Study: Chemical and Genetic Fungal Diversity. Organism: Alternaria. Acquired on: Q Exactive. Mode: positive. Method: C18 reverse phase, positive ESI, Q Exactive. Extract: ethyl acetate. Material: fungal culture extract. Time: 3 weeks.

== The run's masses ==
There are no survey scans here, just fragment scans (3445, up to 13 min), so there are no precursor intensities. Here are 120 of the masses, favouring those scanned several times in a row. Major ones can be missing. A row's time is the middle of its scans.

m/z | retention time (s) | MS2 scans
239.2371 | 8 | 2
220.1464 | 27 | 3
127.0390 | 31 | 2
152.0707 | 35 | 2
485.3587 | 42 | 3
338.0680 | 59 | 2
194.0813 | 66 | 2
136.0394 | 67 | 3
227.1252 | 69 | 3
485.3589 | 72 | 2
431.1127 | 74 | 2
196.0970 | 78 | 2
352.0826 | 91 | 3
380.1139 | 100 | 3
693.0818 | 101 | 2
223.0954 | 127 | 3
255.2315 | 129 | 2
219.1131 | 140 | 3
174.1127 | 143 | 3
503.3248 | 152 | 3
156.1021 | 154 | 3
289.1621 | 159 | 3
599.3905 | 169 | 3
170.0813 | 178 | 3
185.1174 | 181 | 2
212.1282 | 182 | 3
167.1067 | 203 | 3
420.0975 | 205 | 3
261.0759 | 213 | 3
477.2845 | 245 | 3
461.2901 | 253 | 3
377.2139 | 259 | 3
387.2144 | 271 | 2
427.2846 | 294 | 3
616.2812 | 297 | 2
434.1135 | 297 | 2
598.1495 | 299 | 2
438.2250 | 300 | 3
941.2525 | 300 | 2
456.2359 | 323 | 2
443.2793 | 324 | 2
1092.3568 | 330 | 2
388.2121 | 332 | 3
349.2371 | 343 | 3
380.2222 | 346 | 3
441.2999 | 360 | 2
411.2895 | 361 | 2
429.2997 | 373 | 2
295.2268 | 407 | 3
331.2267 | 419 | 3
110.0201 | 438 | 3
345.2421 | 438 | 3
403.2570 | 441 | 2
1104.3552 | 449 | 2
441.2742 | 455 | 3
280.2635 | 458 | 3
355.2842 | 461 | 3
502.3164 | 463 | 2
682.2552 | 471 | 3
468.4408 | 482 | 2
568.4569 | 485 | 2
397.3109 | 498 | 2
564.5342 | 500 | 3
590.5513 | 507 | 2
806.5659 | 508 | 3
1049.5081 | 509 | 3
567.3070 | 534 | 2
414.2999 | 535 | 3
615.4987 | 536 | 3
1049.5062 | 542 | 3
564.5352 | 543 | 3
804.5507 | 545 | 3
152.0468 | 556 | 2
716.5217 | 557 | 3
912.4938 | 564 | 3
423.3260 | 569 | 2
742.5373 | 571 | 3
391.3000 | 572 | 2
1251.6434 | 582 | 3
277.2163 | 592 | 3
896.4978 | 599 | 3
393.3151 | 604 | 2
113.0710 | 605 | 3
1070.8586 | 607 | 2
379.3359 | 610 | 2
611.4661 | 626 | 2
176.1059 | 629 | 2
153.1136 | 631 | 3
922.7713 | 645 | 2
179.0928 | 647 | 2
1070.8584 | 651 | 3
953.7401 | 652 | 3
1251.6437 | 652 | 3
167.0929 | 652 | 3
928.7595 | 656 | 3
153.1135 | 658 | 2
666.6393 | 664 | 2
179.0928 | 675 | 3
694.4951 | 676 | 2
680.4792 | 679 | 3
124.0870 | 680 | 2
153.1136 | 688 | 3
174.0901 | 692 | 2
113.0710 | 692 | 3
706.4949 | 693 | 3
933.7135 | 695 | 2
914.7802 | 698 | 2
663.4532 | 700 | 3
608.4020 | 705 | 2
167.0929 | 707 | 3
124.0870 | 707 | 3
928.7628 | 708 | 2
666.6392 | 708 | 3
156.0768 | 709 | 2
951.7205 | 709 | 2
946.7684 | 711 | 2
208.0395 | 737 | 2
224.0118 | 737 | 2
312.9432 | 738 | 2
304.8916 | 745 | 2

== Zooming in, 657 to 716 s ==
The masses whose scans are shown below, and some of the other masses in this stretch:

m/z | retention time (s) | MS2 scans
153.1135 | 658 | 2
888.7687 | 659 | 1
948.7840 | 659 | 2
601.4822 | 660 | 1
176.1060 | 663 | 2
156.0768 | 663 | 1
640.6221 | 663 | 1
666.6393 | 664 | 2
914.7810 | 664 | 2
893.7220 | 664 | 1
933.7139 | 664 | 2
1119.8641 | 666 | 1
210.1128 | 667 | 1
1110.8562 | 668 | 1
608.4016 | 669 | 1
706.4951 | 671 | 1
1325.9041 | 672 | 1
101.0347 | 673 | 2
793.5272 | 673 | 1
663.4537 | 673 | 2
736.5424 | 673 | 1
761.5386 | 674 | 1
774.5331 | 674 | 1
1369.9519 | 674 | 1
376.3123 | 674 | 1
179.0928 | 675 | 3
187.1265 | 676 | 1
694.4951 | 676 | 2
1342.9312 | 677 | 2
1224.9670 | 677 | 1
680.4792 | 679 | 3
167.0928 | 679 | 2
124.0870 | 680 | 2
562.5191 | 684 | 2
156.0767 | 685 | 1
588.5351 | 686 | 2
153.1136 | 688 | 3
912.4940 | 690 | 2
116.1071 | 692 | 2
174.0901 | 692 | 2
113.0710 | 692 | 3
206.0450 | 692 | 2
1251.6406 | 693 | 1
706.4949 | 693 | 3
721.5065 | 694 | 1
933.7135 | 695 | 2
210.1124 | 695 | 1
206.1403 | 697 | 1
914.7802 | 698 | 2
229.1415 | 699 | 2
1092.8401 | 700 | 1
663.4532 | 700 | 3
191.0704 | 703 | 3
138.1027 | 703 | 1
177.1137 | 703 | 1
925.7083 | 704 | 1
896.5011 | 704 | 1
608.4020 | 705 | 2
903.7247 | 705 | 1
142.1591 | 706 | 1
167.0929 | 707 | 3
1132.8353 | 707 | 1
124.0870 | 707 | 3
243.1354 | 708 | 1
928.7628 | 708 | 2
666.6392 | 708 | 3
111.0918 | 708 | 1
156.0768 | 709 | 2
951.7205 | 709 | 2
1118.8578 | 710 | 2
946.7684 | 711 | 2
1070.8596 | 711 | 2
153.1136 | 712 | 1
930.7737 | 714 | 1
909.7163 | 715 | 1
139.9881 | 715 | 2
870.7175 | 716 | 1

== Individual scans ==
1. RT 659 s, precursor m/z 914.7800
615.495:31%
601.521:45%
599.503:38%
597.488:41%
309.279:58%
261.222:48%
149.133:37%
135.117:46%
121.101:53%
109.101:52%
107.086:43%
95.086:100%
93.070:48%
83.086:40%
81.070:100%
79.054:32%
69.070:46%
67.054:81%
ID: Likely formula C57H100O7 ([M+NH4]+, ion C57H104NO7+). Class: Glycerolipids.
Peaks: 67.054 C5H7+ | 69.070 C5H9+ | 79.054 C6H7+ | 81.070 C6H9+ | 83.086 C6H11+ | 93.070 C7H9+ | 95.086 C7H11+ | 107.086 C8H11+ | 109.101 C8H13+ | 121.101 C9H13+ | 135.117 C10H15+ | 149.133 C11H17+ | 261.222 C18H29O+ | 309.279 C20H37O2+ | 597.488 C39H65O4+ | 599.503 C39H67O4+ | 601.521 C39H69O4+

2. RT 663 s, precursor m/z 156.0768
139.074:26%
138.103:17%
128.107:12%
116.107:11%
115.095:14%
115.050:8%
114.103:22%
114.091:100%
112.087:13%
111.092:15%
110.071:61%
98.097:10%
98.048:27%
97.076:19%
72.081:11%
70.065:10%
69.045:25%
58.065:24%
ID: Ion formula C6H10N3O2+; adduct and structure open.
Peaks: 58.065 C3H8N+ (C3H2N2O2 lost) | 69.045 C3H5N2+ (C3H5NO2 lost) | 70.065 C4H8N+ (C2H2N2O2 lost) | 72.081 C4H10N+ (C2N2O2 lost) | 97.076 C5H9N2+ (CHNO2 lost) | 110.071 C5H8N3+ (CH2O2 lost) | 112.087 C5H10N3+ (CO2 lost) | 115.050 C4H7N2O2+ (C2H3N lost) | 139.074 C6H9N3O+•

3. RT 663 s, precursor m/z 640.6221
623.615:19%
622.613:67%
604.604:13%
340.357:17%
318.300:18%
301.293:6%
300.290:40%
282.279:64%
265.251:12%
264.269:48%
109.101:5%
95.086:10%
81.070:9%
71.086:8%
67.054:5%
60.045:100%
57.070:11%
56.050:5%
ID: A weak lead: Cer 40:0;O3, C40H81NO4, [M+H]+.
Peaks: 56.050 C3H6N+ | 57.070 C4H9+ | 60.045 C2H6NO+ | 67.054 C5H7+ | 71.086 C5H11+ | 81.070 C6H9+ | 95.086 C7H11+ | 109.101 C8H13+ | 264.269 C18H34N+ | 282.279 C18H36NO+ | 300.290 C18H38NO2+ | 318.300 C18H40NO3+ | 340.357 C22H46NO+ | 604.604 C40H78NO2+ (2 H2O lost) | 622.613 C40H80NO3+ (H2O lost)

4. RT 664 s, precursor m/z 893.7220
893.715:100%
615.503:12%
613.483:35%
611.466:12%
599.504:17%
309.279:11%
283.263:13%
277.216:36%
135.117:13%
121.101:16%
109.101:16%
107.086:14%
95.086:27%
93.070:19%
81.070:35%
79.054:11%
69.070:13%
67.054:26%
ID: Small ions: 135.117 C10H15+, 121.101 C9H13+, 109.101 C8H13+, 107.086 C8H11+, 95.086 C7H11+, 93.070 C7H9+, 81.070 C6H9+, 79.054 C6H7+, 69.070 C5H9+, 67.054 C5H7+.

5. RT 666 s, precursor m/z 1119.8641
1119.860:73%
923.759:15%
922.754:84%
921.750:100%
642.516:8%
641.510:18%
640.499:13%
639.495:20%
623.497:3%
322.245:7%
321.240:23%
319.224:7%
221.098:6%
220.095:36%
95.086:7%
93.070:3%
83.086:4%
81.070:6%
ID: Small ions: 95.086 C7H11+, 81.070 C6H9+.

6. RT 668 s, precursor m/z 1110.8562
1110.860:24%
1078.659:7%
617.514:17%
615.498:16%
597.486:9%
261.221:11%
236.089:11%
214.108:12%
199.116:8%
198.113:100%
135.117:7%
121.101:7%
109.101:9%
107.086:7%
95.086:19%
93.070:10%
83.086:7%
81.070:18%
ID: Small ions: 135.117 C10H15+, 121.101 C9H13+, 109.101 C8H13+, 107.086 C8H11+, 95.086 C7H11+, 93.070 C7H9+, 83.086 C6H11+, 81.070 C6H9+.

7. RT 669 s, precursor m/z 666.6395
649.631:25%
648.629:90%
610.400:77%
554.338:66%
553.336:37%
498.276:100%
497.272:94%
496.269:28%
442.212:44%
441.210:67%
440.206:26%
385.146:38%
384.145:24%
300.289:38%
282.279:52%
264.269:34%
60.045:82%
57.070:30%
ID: Ion formula C42H84NO4+; adduct and structure open. Some main peaks are unassigned, so the spectrum may be mixed.

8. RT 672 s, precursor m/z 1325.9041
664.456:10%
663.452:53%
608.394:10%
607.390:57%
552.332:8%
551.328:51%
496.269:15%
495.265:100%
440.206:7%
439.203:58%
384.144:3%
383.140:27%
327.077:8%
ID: Ion formula probably C84H127O8P2+. This ion alone may not settle the call.

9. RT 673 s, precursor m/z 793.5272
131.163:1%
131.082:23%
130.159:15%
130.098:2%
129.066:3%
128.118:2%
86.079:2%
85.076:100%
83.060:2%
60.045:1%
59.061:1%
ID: Small ions: 131.082 C5H11N2O2+, 130.159 C8H20N+, 85.076 C4H9N2+.

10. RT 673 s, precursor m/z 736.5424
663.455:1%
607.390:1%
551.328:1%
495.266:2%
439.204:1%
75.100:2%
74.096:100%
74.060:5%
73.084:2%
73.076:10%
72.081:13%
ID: Small ions: 74.096 C4H12N+, 74.060 C3H8NO+, 73.076 C3H9N2+, 72.081 C4H10N+.

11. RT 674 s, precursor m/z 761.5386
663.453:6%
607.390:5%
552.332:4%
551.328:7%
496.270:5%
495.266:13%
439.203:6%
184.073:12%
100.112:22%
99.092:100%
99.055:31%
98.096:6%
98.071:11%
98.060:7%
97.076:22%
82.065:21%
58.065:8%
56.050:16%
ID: Small ions: 100.112 C6H14N+, 99.092 C5H11N2+, 99.055 C4H7N2O+, 98.096 C6H12N+, 98.071 C4H8N3+, 98.060 C5H8NO+, 97.076 C5H9N2+, 82.065 C5H8N+, 58.065 C3H8N+, 56.050 C3H6N+.

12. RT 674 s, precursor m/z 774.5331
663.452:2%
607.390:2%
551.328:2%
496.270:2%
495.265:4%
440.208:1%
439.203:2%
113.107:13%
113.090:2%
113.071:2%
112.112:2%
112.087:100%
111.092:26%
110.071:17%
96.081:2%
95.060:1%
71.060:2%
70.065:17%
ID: Small ions: 113.107 C6H13N2+, 112.087 C5H10N3+, 111.092 C6H11N2+, 110.071 C5H8N3+, 70.065 C4H8N+. Often a marker: 110.071 (histidine immonium), 70.065 (proline immonium); isomers are possible.

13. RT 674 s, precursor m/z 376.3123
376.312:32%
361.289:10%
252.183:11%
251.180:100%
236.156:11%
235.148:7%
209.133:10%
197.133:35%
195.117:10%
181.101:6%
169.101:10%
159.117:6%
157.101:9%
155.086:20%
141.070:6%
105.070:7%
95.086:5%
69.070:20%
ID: Small ions: 169.101 C13H13+, 159.117 C12H15+, 157.101 C12H13+, 155.086 C12H11+, 141.070 C11H9+, 105.070 C8H9+, 95.086 C7H11+, 69.070 C5H9+.

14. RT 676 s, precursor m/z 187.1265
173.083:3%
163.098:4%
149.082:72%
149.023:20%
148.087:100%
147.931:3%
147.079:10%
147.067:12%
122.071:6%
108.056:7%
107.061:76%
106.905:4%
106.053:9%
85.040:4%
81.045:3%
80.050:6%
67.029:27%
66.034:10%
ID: Not annotated.

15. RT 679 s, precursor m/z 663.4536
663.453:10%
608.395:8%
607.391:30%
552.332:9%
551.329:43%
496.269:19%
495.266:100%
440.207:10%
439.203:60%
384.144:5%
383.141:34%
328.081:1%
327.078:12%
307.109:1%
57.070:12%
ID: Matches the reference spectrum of Tris(2,4-di-tert-butylphenyl)phosphate. Formula C42H63O4P, ion [M+H]+, structure c1(C(C)(C)C)ccc(OP(=O)(Oc2ccc(C(C)(C)C)cc2C(C)(C)C)Oc2ccc(C(C)(C)C)cc2C(C)(C)C)c(C(C)(C)C)c1.
Peaks: 327.078 C18H16O4P+ | 383.141 C22H24O4P+ | 439.203 C26H32O4P+ | 495.266 C30H40O4P+ (C12H24 lost) | 551.329 C34H48O4P+ (C8H16 lost) | 607.391 C38H56O4P+ (C4H8 lost) | 663.453 C42H64O4P+ (precursor)

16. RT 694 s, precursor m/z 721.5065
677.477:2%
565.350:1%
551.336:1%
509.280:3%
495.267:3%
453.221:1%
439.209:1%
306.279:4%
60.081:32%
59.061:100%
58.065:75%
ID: Formula candidates: C34H69N6O10+, score 0.10; C44H70N2O4P+, score 0.09. Small ions: 60.081 C3H10N+, 59.061 C2H7N2+, 58.065 C3H8N+.

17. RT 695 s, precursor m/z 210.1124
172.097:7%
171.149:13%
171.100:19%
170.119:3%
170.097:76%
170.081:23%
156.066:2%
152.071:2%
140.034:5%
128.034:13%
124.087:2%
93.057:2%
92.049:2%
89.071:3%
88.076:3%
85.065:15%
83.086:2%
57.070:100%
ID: Ion formula probably C11H16NO3+.
Peaks: 57.070 C4H9+ (C7H7NO3 lost) | 85.065 C5H9O+ (C6H7NO2 lost) | 128.034 C5H6NO3+ (C6H10 lost) | 140.034 C6H6NO3+ (C5H10 lost) | 170.081 C8H12NO3+ (C3H4 lost) | 172.097 C8H14NO3+ (C3H2 lost)

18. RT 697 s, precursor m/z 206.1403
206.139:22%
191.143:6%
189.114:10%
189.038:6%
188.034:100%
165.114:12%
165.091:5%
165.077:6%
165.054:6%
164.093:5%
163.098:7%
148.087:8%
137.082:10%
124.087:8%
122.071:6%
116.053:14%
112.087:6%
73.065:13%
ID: Ion formula probably C10H16N5+. This spectrum alone may not be enough to confirm it.

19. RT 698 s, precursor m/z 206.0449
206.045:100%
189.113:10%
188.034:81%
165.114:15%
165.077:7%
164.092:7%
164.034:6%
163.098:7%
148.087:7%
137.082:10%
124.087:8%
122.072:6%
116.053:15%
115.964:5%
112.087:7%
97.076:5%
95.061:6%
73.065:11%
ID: Formula candidates: C10H8NO4+, score 0.29. Neutral losses: H2O to 188.034.

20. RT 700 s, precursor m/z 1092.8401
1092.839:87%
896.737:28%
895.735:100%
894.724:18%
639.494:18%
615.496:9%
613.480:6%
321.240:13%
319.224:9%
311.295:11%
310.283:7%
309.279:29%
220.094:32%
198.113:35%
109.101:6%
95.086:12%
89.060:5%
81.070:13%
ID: Small ions: 109.101 C8H13+, 95.086 C7H11+, 89.060 C4H9O2+, 81.070 C6H9+.

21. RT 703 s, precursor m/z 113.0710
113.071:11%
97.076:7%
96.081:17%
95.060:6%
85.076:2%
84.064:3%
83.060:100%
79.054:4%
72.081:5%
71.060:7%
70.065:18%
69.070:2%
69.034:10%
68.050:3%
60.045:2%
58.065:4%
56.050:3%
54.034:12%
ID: Likely formula C5H8N2O ([M+H]+, ion C5H9N2O+).
Peaks: 54.034 C3H4N+ (C2H5NO lost) | 69.034 C4H5O+ (CH4N2 lost) | 70.065 C4H8N+ (HNCO lost) | 71.060 C3H7N2+ (C2H2O lost) | 83.060 C4H7N2+ (CH2O lost) | 95.060 C5H7N2+ (H2O lost) | 113.071 C5H9N2O+ (precursor)

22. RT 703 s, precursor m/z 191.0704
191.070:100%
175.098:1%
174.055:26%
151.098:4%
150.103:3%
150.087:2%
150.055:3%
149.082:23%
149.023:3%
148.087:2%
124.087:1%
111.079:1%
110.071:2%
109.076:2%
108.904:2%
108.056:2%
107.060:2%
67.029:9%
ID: Ion formula probably C11H11O3+. This ion alone may not settle the call.

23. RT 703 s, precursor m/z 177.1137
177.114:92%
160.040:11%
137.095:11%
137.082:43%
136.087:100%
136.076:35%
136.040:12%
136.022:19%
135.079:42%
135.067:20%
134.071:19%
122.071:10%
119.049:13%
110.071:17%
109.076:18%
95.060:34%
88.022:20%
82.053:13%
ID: Ion formula probably C9H13N4+.
Peaks: 95.060 C5H7N2+ (C4H6N2 lost) | 109.076 C6H9N2+ (C3H4N2 lost) | 110.071 C5H8N3+ (C4H5N lost) | 122.071 C6H8N3+ (C3H5N lost) | 134.071 C7H8N3+ (C2H5N lost) | 135.067 C6H7N4+ (C3H6 lost) | 135.079 C7H9N3+• | 136.087 C7H10N3+ (C2H3N lost) | 137.082 C6H9N4+ (C3H4 lost) | 137.095 C7H11N3+• | 177.114 C9H13N4+ (precursor)

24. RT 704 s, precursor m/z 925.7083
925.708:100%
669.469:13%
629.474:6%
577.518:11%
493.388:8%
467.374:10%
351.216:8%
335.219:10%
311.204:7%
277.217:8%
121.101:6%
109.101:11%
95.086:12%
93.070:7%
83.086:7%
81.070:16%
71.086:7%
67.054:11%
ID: Ion formula probably C55H98NaO9+.
Peaks: 67.054 C5H7+ | 71.086 C5H11+ | 81.070 C6H9+ | 83.086 C6H11+ | 93.070 C7H9+ | 95.086 C7H11+ | 109.101 C8H13+ | 121.101 C9H13+ | 277.217 C18H29O2+ | 335.219 C18H32NaO4+ | 351.216 C20H31O5+ | 467.374 C28H51O5+ | 629.474 C37H66NaO6+ | 669.469 C39H66NaO7+ | 925.708 C55H98NaO9+ (precursor)

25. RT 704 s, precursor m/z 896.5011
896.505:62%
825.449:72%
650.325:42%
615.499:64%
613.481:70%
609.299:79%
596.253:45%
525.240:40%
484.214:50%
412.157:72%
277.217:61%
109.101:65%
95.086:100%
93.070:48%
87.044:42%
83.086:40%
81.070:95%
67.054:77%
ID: Small ions: 109.101 C8H13+, 95.086 C7H11+, 93.070 C7H9+, 87.044 C4H7O2+, 83.086 C6H11+, 81.070 C6H9+, 67.054 C5H7+.

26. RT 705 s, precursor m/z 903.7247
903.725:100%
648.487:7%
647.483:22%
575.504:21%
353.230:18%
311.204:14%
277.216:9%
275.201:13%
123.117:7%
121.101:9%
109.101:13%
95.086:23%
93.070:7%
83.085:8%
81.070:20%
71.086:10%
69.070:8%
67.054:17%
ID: Small ions: 123.117 C9H15+, 121.101 C9H13+, 109.101 C8H13+, 95.086 C7H11+, 93.070 C7H9+, 83.085 C6H11+, 81.070 C6H9+, 71.086 C5H11+, 69.070 C5H9+, 67.054 C5H7+.

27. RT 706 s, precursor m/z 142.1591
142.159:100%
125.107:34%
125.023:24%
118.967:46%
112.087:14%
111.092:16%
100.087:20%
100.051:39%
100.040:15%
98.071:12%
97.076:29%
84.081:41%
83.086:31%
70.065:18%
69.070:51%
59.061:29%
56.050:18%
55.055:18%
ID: Ion formula C9H20N+; adduct and structure open.

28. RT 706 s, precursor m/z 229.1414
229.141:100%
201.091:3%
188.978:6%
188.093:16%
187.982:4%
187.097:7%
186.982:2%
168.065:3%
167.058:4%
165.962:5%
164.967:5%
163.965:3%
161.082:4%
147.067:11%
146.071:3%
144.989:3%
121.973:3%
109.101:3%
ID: Ion formula probably C10H22NaO4+. This ion alone may not settle the call.

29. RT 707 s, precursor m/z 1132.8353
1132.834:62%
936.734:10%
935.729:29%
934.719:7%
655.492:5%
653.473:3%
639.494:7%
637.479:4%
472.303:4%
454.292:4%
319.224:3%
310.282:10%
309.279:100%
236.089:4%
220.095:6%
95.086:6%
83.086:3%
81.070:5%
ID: Small ions: 95.086 C7H11+, 81.070 C6H9+.

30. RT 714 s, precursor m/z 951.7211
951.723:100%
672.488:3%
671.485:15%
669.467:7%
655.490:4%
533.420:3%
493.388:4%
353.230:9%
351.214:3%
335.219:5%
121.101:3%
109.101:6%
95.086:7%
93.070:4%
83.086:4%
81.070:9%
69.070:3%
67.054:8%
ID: Ion formula probably C57H100NaO9+.
Peaks: 67.054 C5H7+ | 69.070 C5H9+ | 81.070 C6H9+ | 83.086 C6H11+ | 93.070 C7H9+ | 95.086 C7H11+ | 109.101 C8H13+ | 121.101 C9H13+ | 335.219 C18H32NaO4+ | 351.214 C18H32NaO5+ | 353.230 C18H34NaO5+ | 533.420 C33H57O5+ | 655.490 C39H68NaO6+ | 671.485 C39H68NaO7+ | 951.723 C57H100NaO9+ (precursor)

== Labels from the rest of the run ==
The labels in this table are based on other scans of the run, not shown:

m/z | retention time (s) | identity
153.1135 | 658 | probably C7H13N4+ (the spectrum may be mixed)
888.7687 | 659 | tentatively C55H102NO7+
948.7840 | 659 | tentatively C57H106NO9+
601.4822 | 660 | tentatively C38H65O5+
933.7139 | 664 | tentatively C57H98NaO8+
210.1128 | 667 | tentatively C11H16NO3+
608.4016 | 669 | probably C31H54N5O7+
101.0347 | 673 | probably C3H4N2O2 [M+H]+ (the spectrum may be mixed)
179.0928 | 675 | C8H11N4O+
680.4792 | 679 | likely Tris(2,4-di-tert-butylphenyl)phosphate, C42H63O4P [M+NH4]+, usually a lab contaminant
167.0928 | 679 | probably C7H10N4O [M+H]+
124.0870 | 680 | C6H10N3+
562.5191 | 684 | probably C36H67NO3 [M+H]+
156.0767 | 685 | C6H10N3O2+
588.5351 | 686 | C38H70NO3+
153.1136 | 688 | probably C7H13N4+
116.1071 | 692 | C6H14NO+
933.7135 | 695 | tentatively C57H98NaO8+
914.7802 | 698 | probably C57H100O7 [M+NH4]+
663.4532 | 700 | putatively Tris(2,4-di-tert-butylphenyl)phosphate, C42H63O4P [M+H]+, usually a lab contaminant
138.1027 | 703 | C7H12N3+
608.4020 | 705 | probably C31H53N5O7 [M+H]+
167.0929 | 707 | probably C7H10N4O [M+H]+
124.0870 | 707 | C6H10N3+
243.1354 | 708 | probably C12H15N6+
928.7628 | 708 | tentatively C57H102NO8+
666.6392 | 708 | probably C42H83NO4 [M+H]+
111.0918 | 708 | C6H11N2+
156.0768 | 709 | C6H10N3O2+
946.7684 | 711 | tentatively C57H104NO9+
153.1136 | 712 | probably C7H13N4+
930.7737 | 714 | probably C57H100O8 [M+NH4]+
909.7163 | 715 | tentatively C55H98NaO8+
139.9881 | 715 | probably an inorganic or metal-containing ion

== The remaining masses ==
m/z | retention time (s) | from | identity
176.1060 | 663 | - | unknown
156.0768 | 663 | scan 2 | C6H10N3O2+
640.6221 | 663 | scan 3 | tentatively Cer 40:0;O3, C40H81NO4 [M+H]+
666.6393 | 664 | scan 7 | probably C42H84NO4+ (the spectrum may be mixed)
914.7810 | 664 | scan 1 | probably C57H100O7 [M+NH4]+
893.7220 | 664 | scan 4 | unknown
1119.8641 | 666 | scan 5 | unknown
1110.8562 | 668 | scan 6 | unknown
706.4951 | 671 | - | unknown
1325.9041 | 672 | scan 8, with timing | probably [2M+H]+ of the molecule that gives 663.4537 (putatively Tris(2,4-di-tert-butylphenyl)phosphate), usually a lab contaminant
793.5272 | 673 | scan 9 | unknown
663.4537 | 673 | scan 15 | putatively Tris(2,4-di-tert-butylphenyl)phosphate, C42H63O4P [M+H]+, usually a lab contaminant
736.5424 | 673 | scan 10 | unknown
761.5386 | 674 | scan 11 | unknown
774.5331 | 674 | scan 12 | unknown
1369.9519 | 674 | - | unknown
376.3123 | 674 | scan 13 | unknown
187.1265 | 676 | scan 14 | unknown
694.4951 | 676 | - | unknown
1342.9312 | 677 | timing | probably [2M+NH4]+ of the molecule that gives 663.4537 (putatively Tris(2,4-di-tert-butylphenyl)phosphate), usually a lab contaminant
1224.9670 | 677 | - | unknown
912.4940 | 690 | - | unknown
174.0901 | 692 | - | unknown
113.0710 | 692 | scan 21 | probably C5H8N2O [M+H]+
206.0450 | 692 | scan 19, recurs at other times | unknown (perhaps background, or a peak's tail)
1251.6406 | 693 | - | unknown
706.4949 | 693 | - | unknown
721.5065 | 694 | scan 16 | unknown
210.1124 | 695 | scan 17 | tentatively C11H16NO3+
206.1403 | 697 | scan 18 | tentatively C10H16N5+
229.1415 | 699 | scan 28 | tentatively C10H22NaO4+
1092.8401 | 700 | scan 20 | unknown
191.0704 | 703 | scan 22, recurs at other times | tentatively C11H11O3+ (perhaps background, or a peak's tail)
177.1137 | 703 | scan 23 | tentatively C9H13N4+
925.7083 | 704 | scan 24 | tentatively C55H98NaO9+
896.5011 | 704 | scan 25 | unknown
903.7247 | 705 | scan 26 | unknown
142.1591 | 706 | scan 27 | probably C9H20N+
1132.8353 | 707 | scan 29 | unknown
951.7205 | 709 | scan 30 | tentatively C57H100NaO9+
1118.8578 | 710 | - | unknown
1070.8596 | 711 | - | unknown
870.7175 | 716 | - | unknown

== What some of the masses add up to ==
- At 673 s, 3 masses probably come from one molecule, putatively Tris(2,4-di-tert-butylphenyl)phosphate (C42H63O4P), usually a lab contaminant: 663.4537 [M+H]+, 1325.9041 [2M+H]+ and 1342.9312 [2M+NH4]+.